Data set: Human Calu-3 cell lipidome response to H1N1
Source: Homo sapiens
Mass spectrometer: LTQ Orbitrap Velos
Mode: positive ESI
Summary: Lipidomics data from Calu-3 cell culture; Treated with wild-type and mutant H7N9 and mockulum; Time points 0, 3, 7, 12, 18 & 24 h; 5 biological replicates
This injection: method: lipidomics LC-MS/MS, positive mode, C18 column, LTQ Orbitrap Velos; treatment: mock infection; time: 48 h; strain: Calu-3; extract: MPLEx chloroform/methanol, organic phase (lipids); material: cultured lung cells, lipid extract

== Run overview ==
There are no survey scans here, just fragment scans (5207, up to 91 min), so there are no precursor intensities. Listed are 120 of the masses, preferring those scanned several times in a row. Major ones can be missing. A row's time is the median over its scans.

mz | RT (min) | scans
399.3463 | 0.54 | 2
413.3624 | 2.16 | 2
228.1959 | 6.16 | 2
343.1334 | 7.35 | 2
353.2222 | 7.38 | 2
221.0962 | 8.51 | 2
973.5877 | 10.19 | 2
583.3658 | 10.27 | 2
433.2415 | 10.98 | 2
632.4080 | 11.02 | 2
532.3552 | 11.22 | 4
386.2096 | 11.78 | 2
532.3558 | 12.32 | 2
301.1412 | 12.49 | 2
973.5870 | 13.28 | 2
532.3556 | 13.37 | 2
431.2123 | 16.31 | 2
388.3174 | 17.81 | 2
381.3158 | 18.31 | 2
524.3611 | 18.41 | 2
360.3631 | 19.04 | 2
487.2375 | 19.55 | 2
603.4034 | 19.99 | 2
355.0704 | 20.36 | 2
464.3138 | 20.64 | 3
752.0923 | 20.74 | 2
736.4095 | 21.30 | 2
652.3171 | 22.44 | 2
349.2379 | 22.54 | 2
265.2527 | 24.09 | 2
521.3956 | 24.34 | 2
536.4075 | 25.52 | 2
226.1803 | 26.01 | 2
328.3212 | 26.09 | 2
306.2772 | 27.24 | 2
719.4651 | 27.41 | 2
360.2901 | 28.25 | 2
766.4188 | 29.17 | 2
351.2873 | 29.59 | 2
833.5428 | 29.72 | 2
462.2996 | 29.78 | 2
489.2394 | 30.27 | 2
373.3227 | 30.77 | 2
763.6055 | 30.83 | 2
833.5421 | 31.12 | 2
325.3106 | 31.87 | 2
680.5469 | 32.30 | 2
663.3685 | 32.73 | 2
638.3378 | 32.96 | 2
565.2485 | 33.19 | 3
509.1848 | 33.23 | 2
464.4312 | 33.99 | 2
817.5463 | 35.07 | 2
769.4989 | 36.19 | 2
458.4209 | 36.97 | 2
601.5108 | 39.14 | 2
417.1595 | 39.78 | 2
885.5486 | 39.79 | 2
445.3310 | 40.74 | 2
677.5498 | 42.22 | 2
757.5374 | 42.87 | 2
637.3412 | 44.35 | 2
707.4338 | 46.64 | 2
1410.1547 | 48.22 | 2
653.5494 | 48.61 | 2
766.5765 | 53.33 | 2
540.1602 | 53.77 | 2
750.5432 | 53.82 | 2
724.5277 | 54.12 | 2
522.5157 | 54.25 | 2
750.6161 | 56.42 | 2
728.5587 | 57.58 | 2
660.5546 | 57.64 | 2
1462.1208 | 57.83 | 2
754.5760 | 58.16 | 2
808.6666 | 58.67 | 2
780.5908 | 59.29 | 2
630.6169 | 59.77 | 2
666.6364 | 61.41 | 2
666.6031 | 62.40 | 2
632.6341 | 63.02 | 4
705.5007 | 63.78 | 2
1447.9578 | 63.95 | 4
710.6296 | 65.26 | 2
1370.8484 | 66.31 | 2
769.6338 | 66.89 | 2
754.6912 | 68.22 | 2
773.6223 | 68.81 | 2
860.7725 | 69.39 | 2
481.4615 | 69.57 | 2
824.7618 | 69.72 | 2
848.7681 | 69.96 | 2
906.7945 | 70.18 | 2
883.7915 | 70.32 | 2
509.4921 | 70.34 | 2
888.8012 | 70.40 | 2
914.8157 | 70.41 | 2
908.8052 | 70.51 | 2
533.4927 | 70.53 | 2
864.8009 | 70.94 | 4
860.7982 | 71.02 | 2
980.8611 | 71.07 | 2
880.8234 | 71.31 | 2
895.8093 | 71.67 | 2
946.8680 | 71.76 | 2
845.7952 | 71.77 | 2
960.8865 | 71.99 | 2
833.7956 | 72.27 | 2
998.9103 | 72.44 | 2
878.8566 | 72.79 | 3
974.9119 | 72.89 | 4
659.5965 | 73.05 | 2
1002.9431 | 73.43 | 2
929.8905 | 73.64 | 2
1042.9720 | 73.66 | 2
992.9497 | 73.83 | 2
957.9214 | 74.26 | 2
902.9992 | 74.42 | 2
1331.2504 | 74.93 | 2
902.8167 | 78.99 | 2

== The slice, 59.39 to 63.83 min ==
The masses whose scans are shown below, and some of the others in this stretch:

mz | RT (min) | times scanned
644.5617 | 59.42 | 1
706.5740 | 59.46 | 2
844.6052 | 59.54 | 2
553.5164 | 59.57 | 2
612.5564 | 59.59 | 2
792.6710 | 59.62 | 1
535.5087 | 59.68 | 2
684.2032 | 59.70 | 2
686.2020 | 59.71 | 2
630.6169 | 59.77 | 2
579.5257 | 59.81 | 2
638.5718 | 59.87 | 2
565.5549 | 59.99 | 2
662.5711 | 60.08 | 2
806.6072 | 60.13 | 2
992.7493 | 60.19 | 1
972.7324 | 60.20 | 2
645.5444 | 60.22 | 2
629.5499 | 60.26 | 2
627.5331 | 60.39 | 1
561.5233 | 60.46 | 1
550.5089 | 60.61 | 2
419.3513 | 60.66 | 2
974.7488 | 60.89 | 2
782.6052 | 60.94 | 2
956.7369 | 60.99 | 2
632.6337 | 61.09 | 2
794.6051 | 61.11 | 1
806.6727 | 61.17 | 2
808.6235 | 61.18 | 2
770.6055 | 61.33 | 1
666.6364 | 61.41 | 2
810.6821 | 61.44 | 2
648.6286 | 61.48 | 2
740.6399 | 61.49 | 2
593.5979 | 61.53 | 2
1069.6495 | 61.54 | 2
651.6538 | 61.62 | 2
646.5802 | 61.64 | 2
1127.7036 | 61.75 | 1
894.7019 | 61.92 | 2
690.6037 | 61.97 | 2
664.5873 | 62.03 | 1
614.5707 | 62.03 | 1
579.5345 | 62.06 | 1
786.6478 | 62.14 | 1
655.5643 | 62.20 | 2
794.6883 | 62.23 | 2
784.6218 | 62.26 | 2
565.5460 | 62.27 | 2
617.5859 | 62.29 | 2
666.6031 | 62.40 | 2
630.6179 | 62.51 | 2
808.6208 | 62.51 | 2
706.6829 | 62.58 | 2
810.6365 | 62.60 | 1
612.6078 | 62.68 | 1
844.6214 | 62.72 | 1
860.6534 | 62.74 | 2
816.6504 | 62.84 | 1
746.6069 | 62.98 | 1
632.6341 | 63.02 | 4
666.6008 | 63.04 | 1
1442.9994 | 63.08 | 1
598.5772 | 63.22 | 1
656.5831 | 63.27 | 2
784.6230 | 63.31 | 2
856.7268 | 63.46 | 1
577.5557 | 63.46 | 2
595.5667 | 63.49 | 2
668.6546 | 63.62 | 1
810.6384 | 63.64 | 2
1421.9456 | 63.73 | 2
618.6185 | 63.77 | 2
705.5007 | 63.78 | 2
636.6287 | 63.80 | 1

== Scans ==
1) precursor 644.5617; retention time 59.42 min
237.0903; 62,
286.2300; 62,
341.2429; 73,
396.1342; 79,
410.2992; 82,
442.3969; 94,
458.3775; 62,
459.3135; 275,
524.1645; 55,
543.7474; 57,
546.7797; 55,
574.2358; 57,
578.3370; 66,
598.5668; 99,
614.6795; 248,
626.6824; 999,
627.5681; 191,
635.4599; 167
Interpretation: Best ion formula, uncertain: C41H74NO4+. A better scan would help confirm this.

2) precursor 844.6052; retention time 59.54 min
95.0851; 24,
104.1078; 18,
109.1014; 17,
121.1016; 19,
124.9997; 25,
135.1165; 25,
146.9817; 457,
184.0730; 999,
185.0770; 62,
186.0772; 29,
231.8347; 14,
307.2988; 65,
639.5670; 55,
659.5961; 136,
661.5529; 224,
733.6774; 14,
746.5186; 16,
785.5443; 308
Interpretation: Fragments: 659.5961 C43H79O4+, 184.0730 C5H15NO4P+. Best ion formula, uncertain: C46H87NO10P+.

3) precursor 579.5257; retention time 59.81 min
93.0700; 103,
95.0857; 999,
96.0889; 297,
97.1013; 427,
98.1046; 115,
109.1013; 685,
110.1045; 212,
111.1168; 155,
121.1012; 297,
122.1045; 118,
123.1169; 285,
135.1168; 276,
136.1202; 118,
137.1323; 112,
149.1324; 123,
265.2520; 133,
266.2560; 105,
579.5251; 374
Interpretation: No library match. Formula candidates: C39H67N2O+ 0.11. Small ions: 123.1169 C9H15+, 121.1012 C9H13+, 109.1013 C8H13+, 97.1013 C7H13+, 95.0857 C7H11+.

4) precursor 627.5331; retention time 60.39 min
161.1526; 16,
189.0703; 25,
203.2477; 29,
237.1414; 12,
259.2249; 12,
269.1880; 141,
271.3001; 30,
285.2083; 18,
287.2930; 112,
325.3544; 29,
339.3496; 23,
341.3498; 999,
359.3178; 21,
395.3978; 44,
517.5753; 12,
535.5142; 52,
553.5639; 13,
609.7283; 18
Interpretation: Best ion formula, uncertain: C41H71O4+. A better scan would help confirm this. Some main peaks are unassigned, so the spectrum may be mixed.

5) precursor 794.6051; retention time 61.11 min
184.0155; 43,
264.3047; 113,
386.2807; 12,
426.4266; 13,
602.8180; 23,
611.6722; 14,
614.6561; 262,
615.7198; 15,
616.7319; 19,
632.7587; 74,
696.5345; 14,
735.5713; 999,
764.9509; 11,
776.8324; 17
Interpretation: A weak lead: PC O-36:2, C44H86NO7P, [M+Na]+. A better scan would help confirm this.

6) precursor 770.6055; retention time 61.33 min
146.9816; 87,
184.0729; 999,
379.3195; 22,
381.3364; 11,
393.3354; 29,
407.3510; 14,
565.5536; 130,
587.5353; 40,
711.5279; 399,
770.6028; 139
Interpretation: Best ion formula, uncertain: C42H86NNaO7P+.

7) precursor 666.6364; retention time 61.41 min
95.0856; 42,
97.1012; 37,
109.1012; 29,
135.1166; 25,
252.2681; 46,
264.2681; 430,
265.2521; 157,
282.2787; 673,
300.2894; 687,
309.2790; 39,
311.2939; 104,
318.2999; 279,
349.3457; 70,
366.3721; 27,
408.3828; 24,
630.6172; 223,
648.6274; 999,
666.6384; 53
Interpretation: Fragments: 648.6274 C42H82NO3+, 300.2894 C18H38NO2+, 282.2787 C18H36NO+. A weak lead: Cer 42:1;O3, C42H83NO4, [M+H]+.

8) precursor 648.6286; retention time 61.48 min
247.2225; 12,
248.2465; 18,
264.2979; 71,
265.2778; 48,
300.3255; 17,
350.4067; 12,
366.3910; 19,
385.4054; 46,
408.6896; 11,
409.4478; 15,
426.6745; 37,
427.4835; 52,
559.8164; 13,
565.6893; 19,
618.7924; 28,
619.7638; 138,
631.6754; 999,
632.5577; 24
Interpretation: Best ion formula, uncertain: C42H82NO3+. Some main peaks are unassigned, so the spectrum may be mixed.

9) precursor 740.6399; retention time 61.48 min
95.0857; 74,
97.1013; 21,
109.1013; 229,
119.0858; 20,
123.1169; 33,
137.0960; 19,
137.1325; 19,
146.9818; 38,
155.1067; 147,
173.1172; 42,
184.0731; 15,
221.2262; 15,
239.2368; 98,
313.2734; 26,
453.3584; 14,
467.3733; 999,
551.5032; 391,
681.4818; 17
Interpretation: Best ion formula, uncertain: C44H86NO7+.

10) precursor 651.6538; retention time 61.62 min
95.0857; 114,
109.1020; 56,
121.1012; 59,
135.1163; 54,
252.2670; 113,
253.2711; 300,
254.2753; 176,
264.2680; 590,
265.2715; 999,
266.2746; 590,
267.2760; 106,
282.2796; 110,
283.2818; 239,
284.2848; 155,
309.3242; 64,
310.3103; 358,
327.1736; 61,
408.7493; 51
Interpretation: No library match. Formula: undetermined. Small ions: 135.1163 C10H15+, 121.1012 C9H13+, 95.0857 C7H11+.

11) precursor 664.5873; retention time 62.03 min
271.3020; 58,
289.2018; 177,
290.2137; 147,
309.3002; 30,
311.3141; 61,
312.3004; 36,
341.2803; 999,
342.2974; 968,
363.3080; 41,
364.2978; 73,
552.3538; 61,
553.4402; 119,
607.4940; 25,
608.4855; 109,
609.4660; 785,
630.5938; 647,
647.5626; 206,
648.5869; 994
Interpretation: Best ion formula, uncertain: C41H78NO5+. Some main peaks are unassigned, so the spectrum may be mixed.

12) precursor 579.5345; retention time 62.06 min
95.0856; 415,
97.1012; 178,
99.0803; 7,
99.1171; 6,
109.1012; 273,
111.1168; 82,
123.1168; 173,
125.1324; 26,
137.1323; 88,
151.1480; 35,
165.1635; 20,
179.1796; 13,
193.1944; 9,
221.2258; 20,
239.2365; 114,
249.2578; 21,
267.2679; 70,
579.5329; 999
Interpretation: Composition C37H71O4+; not identified further. Likely class: Glycerolipids.

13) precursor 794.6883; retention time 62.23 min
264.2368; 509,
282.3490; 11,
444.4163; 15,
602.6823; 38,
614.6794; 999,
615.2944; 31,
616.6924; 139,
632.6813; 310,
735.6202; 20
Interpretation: Composition C48H92NO7+; not identified further. A better scan would help confirm this.

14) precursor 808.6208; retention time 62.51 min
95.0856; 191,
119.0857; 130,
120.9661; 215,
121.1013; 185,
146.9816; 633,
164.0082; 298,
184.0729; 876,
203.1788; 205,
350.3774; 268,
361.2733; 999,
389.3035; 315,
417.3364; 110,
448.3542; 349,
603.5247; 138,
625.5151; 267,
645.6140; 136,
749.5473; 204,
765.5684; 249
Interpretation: Fragment formulas: 448.3542 C24H51NO4P+, 389.3035 C25H41O3+, 361.2733 C23H37O3+, 184.0729 C5H15NO4P+. Composition C47H87NO7P+; not identified further.

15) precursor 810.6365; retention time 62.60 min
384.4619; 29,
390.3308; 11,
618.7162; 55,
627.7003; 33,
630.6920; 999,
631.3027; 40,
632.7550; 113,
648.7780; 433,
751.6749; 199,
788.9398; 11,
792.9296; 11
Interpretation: Best ion formula, uncertain: C47H89NO7P+.

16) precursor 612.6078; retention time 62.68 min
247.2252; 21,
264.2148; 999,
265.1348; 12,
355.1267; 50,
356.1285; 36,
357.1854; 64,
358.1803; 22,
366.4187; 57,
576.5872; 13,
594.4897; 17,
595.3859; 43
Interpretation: Best ion formula, uncertain: C42H78NO+. Another ion of the same compound would help confirm this. Some main peaks are unassigned, so the spectrum may be mixed.

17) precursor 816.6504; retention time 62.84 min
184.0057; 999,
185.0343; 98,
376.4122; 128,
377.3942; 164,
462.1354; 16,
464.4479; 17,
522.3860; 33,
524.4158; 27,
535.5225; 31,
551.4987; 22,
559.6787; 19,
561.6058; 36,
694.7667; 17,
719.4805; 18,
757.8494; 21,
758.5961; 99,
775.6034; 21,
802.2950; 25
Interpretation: Best ion formula, uncertain: C46H91NO8P+. A better scan would help confirm this.

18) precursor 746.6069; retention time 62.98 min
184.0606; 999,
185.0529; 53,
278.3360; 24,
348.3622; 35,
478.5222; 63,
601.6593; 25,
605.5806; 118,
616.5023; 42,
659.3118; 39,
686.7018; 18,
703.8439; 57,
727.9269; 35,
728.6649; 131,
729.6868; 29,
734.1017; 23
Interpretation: A weak lead: PE O-37:1, C42H84NO7P, [M+H]+.

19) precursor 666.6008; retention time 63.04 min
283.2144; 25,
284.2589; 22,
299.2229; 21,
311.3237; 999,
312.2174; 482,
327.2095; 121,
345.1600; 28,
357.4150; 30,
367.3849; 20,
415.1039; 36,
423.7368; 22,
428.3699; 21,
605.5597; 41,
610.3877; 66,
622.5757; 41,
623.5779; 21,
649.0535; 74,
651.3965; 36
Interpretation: Best ion formula, uncertain: C41H80NO5+. A better scan would help confirm this.

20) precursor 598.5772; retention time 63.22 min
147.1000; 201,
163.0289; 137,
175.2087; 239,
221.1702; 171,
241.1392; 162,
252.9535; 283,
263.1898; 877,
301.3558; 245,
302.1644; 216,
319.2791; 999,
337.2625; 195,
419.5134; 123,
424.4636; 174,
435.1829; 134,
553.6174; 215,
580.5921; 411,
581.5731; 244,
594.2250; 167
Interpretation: Best ion formula, uncertain: C37H76NO4+. A better scan would help confirm this.

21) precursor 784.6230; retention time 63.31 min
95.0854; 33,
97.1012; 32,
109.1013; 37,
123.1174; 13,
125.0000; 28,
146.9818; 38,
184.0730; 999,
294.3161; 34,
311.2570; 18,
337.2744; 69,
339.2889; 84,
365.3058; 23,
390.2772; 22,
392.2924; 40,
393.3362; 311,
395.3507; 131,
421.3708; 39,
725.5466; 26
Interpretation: Composition C45H87NO7P+; not identified further.

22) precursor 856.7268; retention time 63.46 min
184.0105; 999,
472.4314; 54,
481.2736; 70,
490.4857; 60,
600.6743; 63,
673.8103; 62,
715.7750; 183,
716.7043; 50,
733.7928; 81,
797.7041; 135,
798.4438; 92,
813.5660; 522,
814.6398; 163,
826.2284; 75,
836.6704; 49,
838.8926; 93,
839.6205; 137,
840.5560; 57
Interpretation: Best ion formula, uncertain: C49H99N3O6P+. Another ion of the same compound would help confirm this.

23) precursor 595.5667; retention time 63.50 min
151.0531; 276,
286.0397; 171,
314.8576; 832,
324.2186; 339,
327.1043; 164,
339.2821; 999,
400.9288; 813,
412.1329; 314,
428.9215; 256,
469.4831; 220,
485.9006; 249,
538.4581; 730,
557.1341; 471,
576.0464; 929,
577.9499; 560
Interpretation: Best ion formula, uncertain: C38H75O4+.

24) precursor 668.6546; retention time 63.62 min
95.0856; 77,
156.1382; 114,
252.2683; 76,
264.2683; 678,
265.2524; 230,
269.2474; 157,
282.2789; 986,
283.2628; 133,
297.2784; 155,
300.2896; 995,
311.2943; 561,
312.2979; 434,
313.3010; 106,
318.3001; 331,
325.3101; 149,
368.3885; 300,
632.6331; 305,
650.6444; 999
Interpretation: Assigned ions: 650.6444 C42H84NO3+, 318.3001 C18H40NO3+, 311.2943 C20H39O2+, 300.2896 C18H38NO2+, 282.2789 C18H36NO+, 264.2683 C18H34N+. A weak lead: Cer 42:0;O3, C42H85NO4, [M+H]+.

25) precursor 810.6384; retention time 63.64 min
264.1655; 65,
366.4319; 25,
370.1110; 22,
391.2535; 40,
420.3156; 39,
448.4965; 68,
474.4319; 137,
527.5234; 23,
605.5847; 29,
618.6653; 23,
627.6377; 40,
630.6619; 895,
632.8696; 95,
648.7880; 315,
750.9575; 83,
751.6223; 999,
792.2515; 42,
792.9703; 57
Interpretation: A weak lead: PE 42:2, C47H90NO8P, [M+H-H2O]+.

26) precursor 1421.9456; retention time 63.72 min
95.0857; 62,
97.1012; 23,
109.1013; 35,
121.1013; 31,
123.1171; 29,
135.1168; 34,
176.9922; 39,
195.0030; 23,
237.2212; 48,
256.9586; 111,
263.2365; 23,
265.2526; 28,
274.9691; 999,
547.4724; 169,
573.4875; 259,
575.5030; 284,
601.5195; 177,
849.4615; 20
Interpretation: A weak lead: CL 68:5, C77H140O17P2, [M+Na]+. Another ion of the same compound would help confirm this.

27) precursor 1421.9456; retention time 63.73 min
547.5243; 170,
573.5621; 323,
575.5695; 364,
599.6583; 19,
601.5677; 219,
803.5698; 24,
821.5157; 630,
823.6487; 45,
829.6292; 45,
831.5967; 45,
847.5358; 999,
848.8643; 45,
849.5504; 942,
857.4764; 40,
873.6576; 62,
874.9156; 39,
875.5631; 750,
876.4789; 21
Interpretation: Best ion formula, uncertain: C77H140NaO17P2+. Another ion of the same compound would help confirm this. Some main peaks are unassigned, so the spectrum may be mixed.

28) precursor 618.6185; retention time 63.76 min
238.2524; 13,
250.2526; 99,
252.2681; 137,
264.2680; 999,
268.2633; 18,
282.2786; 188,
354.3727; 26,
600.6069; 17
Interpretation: [M+H-H2O]+ of Cer 18:1;O2/23:0, C41H81NO3 (rule-based lipid annotation). Double-bond positions are not determined.

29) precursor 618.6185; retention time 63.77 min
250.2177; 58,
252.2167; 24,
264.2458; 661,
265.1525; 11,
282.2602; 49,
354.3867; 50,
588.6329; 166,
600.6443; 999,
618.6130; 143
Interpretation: Reads as inorganic or metal-containing ion.

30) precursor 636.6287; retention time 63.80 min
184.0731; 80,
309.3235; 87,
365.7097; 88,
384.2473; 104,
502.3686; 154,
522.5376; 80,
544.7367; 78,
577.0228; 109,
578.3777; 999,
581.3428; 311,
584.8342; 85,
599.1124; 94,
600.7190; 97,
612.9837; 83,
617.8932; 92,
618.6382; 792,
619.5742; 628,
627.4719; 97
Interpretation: Best ion formula, uncertain: C41H82NO3+. A better scan would help confirm this.

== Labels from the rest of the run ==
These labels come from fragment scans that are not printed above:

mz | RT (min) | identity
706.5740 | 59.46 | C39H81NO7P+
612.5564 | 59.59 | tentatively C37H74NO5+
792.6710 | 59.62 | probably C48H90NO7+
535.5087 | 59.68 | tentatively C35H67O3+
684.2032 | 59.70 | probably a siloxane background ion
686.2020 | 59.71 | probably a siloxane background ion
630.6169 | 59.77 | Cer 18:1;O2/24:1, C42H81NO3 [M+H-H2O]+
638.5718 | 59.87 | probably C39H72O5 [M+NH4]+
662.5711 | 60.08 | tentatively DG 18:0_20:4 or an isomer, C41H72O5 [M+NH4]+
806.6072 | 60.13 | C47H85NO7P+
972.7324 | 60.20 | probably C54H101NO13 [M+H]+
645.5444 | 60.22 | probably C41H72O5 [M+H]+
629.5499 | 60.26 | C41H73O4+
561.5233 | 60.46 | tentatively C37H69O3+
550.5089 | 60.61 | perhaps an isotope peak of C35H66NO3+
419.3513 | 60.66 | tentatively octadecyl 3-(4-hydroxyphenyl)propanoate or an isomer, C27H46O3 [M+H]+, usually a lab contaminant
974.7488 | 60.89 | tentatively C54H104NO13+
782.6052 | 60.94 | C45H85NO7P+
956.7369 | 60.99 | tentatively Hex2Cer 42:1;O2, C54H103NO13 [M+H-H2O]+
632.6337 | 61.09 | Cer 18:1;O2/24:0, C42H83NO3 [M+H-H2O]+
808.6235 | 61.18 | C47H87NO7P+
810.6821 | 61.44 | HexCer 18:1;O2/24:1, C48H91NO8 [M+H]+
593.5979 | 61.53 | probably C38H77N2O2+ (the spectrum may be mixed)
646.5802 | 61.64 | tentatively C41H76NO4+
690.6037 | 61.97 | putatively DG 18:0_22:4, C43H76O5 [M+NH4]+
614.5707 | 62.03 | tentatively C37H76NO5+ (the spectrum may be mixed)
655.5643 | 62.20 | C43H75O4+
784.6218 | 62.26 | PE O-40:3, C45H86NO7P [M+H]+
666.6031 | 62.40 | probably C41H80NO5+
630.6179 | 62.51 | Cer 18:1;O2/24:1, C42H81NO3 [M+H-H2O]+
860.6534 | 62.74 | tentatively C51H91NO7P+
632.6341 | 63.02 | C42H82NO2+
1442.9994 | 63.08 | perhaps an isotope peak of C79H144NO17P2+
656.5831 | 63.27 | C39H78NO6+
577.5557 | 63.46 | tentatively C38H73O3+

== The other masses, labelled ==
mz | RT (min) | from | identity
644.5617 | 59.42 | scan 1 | tentatively C41H74NO4+
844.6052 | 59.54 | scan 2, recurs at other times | tentatively C46H87NO10P+ (perhaps background, or a peak's tail)
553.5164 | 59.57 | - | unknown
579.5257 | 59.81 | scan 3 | unknown
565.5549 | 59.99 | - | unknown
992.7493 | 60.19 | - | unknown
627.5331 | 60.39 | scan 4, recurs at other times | tentatively C41H71O4+ (the spectrum may be mixed) (perhaps background, or a peak's tail)
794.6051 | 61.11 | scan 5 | tentatively PC O-36:2, C44H86NO7P [M+Na]+
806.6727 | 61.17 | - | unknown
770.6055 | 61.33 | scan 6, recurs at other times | tentatively C42H86NNaO7P+ (perhaps background, or a peak's tail)
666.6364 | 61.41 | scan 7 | tentatively Cer 42:1;O3, C42H83NO4 [M+H]+
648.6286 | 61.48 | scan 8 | tentatively C42H82NO3+ (the spectrum may be mixed)
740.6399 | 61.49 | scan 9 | tentatively C44H86NO7+
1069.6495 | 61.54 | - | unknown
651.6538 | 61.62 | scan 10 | unknown
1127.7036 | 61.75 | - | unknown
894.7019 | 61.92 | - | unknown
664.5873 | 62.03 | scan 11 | tentatively C41H78NO5+ (the spectrum may be mixed)
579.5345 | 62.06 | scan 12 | C37H71O4+
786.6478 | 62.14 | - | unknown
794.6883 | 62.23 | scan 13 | probably C48H92NO7+
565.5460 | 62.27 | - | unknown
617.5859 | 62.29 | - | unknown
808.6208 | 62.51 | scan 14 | C47H87NO7P+
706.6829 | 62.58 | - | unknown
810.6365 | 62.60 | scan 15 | tentatively C47H89NO7P+
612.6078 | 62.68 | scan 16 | tentatively C42H78NO+ (the spectrum may be mixed)
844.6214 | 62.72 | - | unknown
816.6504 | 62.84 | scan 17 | tentatively C46H91NO8P+
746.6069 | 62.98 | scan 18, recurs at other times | tentatively PE O-37:1, C42H84NO7P [M+H]+ (perhaps background, or a peak's tail)
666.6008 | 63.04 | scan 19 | tentatively C41H80NO5+
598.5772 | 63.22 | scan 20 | tentatively C37H76NO4+
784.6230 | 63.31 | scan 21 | C45H87NO7P+
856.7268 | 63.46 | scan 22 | tentatively C49H99N3O6P+
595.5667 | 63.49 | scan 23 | tentatively C38H75O4+
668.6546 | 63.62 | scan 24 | tentatively Cer 42:0;O3, C42H85NO4 [M+H]+
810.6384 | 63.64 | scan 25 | tentatively PE 42:2, C47H90NO8P [M+H-H2O]+
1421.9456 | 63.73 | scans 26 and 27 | tentatively CL 68:5, C77H140O17P2 [M+Na]+
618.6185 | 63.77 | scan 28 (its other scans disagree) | Cer 18:1;O2/23:0, C41H81NO3 [M+H-H2O]+
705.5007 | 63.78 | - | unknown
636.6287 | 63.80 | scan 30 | tentatively C41H82NO3+